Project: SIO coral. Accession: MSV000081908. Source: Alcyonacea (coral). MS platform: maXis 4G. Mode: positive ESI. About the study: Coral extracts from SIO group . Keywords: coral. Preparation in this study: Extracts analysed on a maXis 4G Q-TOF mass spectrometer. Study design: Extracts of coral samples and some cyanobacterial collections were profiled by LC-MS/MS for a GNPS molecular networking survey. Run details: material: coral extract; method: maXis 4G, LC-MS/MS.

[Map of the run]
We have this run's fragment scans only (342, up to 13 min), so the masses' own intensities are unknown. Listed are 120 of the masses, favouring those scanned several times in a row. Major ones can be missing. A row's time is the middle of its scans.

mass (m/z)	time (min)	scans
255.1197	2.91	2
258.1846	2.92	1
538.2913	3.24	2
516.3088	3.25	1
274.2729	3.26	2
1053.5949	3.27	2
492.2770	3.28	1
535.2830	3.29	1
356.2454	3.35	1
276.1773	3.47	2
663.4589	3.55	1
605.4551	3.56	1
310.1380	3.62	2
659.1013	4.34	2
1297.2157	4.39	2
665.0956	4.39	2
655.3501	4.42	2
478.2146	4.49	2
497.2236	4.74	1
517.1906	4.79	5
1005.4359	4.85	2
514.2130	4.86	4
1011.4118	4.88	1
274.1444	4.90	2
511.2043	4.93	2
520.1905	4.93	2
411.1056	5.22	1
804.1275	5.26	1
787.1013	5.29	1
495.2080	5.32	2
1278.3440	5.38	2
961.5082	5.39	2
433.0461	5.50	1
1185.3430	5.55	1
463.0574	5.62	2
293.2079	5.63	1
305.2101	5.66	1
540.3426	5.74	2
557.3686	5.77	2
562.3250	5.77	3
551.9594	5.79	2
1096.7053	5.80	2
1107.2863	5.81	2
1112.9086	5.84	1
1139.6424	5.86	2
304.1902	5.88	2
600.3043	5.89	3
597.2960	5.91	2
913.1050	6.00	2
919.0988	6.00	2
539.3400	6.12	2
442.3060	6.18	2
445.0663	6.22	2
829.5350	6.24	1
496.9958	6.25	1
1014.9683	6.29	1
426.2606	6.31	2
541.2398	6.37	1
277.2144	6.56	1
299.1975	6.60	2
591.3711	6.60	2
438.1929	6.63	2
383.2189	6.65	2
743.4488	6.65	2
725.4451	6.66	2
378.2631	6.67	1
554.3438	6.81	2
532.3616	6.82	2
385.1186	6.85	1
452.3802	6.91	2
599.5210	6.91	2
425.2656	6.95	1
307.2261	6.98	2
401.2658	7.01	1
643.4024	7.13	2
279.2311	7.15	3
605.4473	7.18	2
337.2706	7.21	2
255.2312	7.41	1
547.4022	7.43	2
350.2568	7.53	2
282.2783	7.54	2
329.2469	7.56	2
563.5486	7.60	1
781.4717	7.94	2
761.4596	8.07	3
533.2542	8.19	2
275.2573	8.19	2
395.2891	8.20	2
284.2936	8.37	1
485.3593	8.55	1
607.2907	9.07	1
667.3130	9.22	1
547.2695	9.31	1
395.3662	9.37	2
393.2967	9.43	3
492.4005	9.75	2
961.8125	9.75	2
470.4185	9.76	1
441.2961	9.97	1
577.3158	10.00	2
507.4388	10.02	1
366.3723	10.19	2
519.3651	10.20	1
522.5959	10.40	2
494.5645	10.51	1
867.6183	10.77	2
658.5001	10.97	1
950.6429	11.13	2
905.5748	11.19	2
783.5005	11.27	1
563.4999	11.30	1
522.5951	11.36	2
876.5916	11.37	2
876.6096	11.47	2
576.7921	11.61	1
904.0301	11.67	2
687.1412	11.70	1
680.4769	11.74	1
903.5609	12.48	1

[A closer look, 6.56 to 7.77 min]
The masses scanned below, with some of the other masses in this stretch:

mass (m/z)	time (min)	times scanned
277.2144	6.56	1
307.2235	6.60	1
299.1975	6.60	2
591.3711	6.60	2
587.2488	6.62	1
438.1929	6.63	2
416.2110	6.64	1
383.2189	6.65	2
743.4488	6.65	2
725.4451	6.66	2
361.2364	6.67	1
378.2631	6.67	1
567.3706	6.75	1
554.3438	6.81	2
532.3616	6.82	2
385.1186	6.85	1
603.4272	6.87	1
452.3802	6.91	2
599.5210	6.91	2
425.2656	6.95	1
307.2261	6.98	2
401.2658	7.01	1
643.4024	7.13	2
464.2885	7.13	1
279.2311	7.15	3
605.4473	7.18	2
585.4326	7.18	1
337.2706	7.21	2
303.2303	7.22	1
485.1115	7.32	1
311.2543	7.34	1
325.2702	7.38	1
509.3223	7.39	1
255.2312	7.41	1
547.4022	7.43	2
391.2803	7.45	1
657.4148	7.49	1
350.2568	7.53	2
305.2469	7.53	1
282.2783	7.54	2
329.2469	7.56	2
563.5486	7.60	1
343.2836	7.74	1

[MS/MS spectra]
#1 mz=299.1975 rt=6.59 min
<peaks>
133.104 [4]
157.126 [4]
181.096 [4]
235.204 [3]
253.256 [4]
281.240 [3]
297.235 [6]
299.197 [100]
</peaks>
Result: Composition C18H28NaO2+; not identified further. Another ion of the same compound would help confirm this.

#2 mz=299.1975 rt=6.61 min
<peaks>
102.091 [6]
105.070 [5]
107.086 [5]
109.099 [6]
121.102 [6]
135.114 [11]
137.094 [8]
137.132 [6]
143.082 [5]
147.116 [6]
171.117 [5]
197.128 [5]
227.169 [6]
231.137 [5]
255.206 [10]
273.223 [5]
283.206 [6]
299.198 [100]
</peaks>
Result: Tentative composition C18H28NaO2+.

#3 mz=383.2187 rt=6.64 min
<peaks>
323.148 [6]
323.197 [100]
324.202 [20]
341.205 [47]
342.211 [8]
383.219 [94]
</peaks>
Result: Composition C22H32NaO4+; not identified further. Another ion of the same compound would help confirm this. Estimated probability 0.98.
Peak assignments:
- 323.197 = C20H28NaO2+
- 383.219 = precursor

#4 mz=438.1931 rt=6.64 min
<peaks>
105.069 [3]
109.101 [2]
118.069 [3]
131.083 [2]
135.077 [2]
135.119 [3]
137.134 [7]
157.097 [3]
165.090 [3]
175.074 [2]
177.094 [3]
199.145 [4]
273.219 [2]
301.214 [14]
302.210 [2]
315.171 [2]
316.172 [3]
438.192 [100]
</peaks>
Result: Fragments with one fitting formula: 109.101 C8H13+, 105.069 C8H9+. No confident formula. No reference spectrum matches.

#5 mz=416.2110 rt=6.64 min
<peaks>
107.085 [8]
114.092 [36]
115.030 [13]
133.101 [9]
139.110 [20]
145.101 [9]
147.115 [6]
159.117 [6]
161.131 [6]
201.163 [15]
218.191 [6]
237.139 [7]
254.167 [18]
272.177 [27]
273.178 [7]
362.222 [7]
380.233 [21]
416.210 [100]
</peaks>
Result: Neutral losses: HCl to 380.233. Fragments with one fitting formula: 159.117 C12H15+, 147.115 C11H15+, 145.101 C11H13+, 133.101 C10H13+, 114.092 C6H12NO+, 107.085 C8H11+. No confident formula. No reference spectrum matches.

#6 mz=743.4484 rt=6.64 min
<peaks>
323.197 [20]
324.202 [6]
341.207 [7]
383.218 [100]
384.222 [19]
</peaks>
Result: Composition C44H64NaO8+; not identified further. Estimated probability 0.96.
Peak assignments:
- 323.197 = C20H28NaO2+
- 341.207 = C20H30NaO3+

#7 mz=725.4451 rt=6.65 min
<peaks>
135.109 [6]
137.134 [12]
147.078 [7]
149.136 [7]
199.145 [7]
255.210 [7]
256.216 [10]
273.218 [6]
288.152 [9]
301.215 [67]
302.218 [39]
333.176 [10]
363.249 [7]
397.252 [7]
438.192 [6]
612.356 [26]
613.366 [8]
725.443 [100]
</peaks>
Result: No confident formula. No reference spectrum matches.

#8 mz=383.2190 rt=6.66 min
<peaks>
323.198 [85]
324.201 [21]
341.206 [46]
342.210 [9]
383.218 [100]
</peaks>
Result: C22H32NaO4+; most likely C22H32O4 as [M+Na]+. No structure assigned. Estimated probability 0.89.
Peak assignments:
- 323.198 = C20H28NaO2+
- 341.206 = C20H30NaO3+
- 383.218 = precursor

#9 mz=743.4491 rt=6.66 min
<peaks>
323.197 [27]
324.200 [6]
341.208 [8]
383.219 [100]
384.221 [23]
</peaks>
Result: Comes out with scan 8, and together they fit one molecule, C22H32O4, as [M+Na]+ there and [2M+Na]+ here. That would make the ion C44H64NaO8+.
Peak assignments:
- 323.197 = C20H28NaO2+
- 341.208 = C20H30NaO3+

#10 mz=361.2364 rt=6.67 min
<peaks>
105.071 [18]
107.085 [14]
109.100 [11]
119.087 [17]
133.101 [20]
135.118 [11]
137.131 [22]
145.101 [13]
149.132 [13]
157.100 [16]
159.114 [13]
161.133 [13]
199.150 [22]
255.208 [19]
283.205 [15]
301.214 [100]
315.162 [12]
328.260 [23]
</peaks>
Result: Elutes with scan 8, and together they fit one molecule, C22H32O4, as [M+Na]+ there and [M+H]+ here. The ion is then C22H33O4+.
Peak assignments:
- 107.085 = C8H11+
- 109.100 = C8H13+
- 133.101 = C10H13+
- 145.101 = C11H13+
- 149.132 = C11H17+
- 157.100 = C12H13+
- 161.133 = C12H17+
- 283.205 = C20H27O+
- 301.214 = C20H29O2+

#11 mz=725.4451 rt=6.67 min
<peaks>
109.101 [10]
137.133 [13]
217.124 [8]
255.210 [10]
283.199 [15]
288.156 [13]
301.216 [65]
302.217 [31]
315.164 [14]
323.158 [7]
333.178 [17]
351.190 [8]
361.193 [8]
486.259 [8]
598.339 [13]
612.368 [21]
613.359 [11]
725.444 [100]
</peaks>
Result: Fragments with one fitting formula: 109.101 C8H13+. No confident formula. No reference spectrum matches.

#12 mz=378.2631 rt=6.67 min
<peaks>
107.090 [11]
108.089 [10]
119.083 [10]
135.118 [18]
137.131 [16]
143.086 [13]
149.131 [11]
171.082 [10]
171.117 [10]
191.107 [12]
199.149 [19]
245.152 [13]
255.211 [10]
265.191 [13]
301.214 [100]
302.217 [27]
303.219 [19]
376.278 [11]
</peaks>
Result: Appears at about the same time as scan 8, and together they fit one molecule, C22H32O4, as [M+Na]+ there and [M+NH4]+ here. [M+NH4]+ of C22H32O4, probably C=CC1(C)CC2=CCC3C(C)(C(=O)O)CCCC3(C)C2CC1OC(C)=O.

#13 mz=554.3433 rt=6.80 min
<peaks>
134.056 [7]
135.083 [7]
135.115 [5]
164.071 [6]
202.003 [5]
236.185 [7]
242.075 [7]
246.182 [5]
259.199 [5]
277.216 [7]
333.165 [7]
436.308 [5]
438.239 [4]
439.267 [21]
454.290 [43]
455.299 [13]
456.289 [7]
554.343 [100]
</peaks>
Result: Tentative composition C31H49NNaO6+. Another ion of the same compound would help confirm this. Estimated probability 0.72.
Peak assignments:
- 134.056 = C6H9NNaO+
- 164.071 = C9H10NO2+
- 236.185 = C11H26NO4+
- 246.182 = C14H25NNaO+
- 277.216 = C18H29O2+
- 333.165 = C17H26NaO5+
- 439.267 = C25H38NNaO4+•
- 454.290 = C26H41NNaO4+
- 455.299 = C26H42NNaO4+•
- 554.343 = precursor

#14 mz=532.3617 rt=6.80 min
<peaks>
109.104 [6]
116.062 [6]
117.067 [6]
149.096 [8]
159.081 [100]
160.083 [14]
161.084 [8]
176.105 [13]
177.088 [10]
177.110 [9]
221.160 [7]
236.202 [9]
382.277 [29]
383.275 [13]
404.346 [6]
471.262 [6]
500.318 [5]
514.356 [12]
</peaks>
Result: Tentative composition C31H50NO6+. This scan alone may not settle the call. Estimated probability 0.73.
Peak assignments:
- 149.096 = C10H13O+
- 159.081 = C11H11O+

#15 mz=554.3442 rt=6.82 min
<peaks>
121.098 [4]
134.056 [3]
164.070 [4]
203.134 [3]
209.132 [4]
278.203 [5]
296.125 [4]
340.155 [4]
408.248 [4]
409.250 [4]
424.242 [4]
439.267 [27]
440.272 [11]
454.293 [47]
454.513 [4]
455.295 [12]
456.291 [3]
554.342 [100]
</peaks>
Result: Tentative composition C31H49NNaO6+. Another ion of the same compound would help confirm this. Estimated probability 0.73.
Peak assignments:
- 134.056 = C6H9NNaO+
- 164.070 = C9H10NO2+
- 209.132 = C16H17+
- 296.125 = C16H19NNaO3+
- 408.248 = C24H35NNaO3+
- 439.267 = C25H38NNaO4+•
- 554.342 = precursor

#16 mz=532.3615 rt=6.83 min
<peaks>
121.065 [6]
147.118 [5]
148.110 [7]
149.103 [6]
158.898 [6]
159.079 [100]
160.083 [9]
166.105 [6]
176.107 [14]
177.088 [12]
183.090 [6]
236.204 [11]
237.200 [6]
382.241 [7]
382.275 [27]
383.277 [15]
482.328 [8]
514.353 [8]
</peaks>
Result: Tentative composition C31H50NO6+. Estimated probability 0.74.
Peak assignments:
- 121.065 = C8H9O+
- 159.079 = C11H11O+
- 176.107 = C11H14NO+
- 383.277 = C22H39O5+
- 514.353 = C31H48NO5+

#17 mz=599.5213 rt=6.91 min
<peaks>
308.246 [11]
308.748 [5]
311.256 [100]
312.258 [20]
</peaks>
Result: Tentative composition C34H72NaO6+. Estimated probability 0.66.

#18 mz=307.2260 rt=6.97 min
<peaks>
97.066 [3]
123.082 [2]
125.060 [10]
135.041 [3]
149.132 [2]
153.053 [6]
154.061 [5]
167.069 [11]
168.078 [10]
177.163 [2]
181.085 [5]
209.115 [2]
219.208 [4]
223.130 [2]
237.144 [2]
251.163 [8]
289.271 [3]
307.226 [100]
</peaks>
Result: Composition C19H31O3+; not identified further. Estimated probability 0.94.
Peak assignments:
- 125.060 = C7H9O2+
- 149.132 = C11H17+
- 153.053 = C8H9O3+
- 154.061 = C8H10O3+•
- 167.069 = C9H11O3+
- 168.078 = C9H12O3+•
- 177.163 = C13H21+
- 181.085 = C10H13O3+
- 251.163 = C15H23O3+
- 307.226 = precursor

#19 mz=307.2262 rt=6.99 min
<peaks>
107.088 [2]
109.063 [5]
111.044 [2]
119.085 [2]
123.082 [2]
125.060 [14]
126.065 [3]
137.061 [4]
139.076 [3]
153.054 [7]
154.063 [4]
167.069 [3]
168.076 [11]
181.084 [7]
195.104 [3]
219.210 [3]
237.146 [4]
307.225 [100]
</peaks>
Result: Composition C19H31O3+; not identified further.

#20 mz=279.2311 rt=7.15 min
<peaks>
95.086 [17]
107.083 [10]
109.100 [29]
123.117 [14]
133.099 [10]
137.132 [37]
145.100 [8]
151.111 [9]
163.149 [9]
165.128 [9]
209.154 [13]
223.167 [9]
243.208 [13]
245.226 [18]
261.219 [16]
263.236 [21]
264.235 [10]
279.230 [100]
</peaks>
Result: Composition C18H31O2+; not identified further.

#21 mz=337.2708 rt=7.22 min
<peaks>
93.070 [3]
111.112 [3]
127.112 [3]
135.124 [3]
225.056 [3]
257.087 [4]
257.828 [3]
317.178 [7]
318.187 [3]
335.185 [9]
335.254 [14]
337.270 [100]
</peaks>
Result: Fragments with one fitting formula: 127.112 C8H15O+, 93.070 C7H9+. No confident formula. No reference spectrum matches.

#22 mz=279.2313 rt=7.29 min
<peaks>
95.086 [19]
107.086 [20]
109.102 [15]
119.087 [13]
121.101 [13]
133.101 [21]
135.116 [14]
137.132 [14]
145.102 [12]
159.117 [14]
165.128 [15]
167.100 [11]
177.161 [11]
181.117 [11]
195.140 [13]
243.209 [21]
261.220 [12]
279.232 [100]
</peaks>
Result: Composition C18H31O2+; not identified further.

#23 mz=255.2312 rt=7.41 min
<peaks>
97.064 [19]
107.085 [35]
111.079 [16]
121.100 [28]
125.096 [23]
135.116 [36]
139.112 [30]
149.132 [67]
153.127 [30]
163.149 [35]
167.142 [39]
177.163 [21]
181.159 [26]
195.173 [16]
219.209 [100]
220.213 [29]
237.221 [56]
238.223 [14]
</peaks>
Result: Composition C16H31O2+; not identified further. Estimated probability 1.00.
Peak assignments:
- 97.064 = C6H9O+
- 107.085 = C8H11+
- 111.079 = C7H11O+
- 121.100 = C9H13+
- 125.096 = C8H13O+
- 135.116 = C10H15+
- 139.112 = C9H15O+
- 153.127 = C10H17O+
- 167.142 = C11H19O+
- 177.163 = C13H21+
- 181.159 = C12H21O+
- 195.173 = C13H23O+
- 219.209 = C16H27+
- 237.221 = C16H29O+

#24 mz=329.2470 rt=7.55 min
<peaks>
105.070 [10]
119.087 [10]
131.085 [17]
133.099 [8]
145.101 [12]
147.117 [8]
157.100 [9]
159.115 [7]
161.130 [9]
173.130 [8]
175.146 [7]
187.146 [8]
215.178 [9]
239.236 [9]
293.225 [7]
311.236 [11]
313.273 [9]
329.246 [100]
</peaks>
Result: Composition C22H33O2+; not identified further. Estimated probability 1.00.
Peak assignments:
- 105.070 = C8H9+
- 131.085 = C10H11+
- 145.101 = C11H13+
- 147.117 = C11H15+
- 215.178 = C16H23+
- 293.225 = C22H29+
- 311.236 = C22H31O+
- 329.246 = precursor

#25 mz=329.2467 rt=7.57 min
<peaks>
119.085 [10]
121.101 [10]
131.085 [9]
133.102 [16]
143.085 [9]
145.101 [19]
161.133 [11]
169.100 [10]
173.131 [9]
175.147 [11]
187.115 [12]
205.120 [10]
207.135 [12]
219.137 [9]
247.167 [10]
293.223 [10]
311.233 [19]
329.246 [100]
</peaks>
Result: Composition C22H33O2+; not identified further. Estimated probability 1.00.
Peak assignments:
- 119.085 = C9H11+
- 121.101 = C9H13+
- 131.085 = C10H11+
- 133.102 = C10H13+
- 143.085 = C11H11+
- 145.101 = C11H13+
- 161.133 = C12H17+
- 169.100 = C13H13+
- 173.131 = C13H17+
- 175.147 = C13H19+
- 219.137 = C14H19O2+
- 247.167 = C16H23O2+
- 329.246 = precursor

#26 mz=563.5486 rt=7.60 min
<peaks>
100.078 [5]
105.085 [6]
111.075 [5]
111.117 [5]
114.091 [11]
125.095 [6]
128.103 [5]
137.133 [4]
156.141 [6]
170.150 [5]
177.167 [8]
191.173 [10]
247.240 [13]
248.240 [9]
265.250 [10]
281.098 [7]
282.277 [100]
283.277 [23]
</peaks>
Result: Composition C36H71N2O2+; not identified further. Estimated probability 0.98. Class: Fatty Acyls.
Peak assignments:
- 111.117 = C8H15+
- 114.091 = C6H12NO+
- 125.095 = C8H13O+
- 137.133 = C10H17+
- 282.277 = C18H36NO+

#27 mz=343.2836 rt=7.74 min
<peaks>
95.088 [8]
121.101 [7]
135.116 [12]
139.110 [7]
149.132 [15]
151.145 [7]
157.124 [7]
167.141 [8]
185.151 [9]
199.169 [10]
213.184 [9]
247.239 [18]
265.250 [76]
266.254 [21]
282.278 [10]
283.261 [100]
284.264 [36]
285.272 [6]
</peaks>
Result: Composition C20H39O4+; not identified further. Estimated probability 0.96.
Peak assignments:
- 121.101 = C9H13+
- 135.116 = C10H15+
- 149.132 = C11H17+
- 199.169 = C12H23O2+
- 213.184 = C13H25O2+
- 265.250 = C18H33O+
- 283.261 = C18H35O2+
Ranked candidates for C20H38O4 [M+H]+:
- 3-Acetoxystearic acid, CCCCCCCCCCCCCCCC(CC(=O)O)OC(C)=O, p=15%
- 12-acetyloxyoctadecanoic acid, CCCCCCC(CCCCCCCCCCC(=O)O)OC(C)=O, p=6%
- 3-acetyloxy-16-methylheptadecanoic acid, CC(=O)OC(CCCCCCCCCCCCC(C)C)CC(=O)O, p=4%
- other, p=75%

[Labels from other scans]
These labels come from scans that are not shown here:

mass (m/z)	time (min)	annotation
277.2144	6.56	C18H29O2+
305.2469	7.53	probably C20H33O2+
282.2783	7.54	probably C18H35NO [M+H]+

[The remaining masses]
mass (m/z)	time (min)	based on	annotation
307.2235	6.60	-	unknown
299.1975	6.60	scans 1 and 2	probably C18H28NaO2+
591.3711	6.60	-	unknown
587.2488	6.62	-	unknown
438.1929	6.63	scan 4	unknown
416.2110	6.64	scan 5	unknown
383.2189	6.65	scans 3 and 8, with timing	probably [M+Na]+ of the molecule that gives 378.2631 (C22H32O4)
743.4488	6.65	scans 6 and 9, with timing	probably [2M+Na]+ of the molecule that gives 378.2631 (C22H32O4)
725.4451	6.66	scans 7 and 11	unknown
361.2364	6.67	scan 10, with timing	probably [M+H]+ of the molecule that gives 378.2631 (C22H32O4)
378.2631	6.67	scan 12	likely C=CC1(C)CC2=CCC3C(C)(C(=O)O)CCCC3(C)C2CC1OC(C)=O, C22H32O4 [M+NH4]+
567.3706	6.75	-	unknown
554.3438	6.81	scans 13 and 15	tentatively C31H49NNaO6+
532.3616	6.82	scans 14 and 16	tentatively C31H50NO6+
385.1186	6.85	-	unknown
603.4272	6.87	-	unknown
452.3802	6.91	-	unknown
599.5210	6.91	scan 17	tentatively C34H72NaO6+
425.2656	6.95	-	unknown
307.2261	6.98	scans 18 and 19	C19H31O3+
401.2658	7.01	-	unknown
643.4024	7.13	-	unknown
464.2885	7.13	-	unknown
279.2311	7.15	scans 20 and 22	probably C18H31O2+
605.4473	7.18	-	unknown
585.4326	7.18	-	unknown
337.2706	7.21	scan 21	unknown
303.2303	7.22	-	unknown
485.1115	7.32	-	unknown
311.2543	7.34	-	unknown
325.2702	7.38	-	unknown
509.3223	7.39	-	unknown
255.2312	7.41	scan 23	C16H31O2+
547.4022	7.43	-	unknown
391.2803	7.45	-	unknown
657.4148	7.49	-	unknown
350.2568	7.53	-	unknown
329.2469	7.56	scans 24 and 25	C22H33O2+
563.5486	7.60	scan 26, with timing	probably [2M+H]+ of the molecule that gives 282.2783 (C18H35NO)
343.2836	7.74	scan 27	C20H39O4+

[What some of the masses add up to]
- At 6.67 min, 4 masses probably come from one molecule, likely C=CC1(C)CC2=CCC3C(C)(C(=O)O)CCCC3(C)C2CC1OC(C)=O (C22H32O4): 378.2631 [M+NH4]+, 361.2364 [M+H]+, 383.2189 [M+Na]+ and 743.4488 [2M+Na]+.
- At 7.54 min, 2 masses probably come from one molecule, C18H35NO: 282.2783 [M+H]+ and 563.5486 [2M+H]+.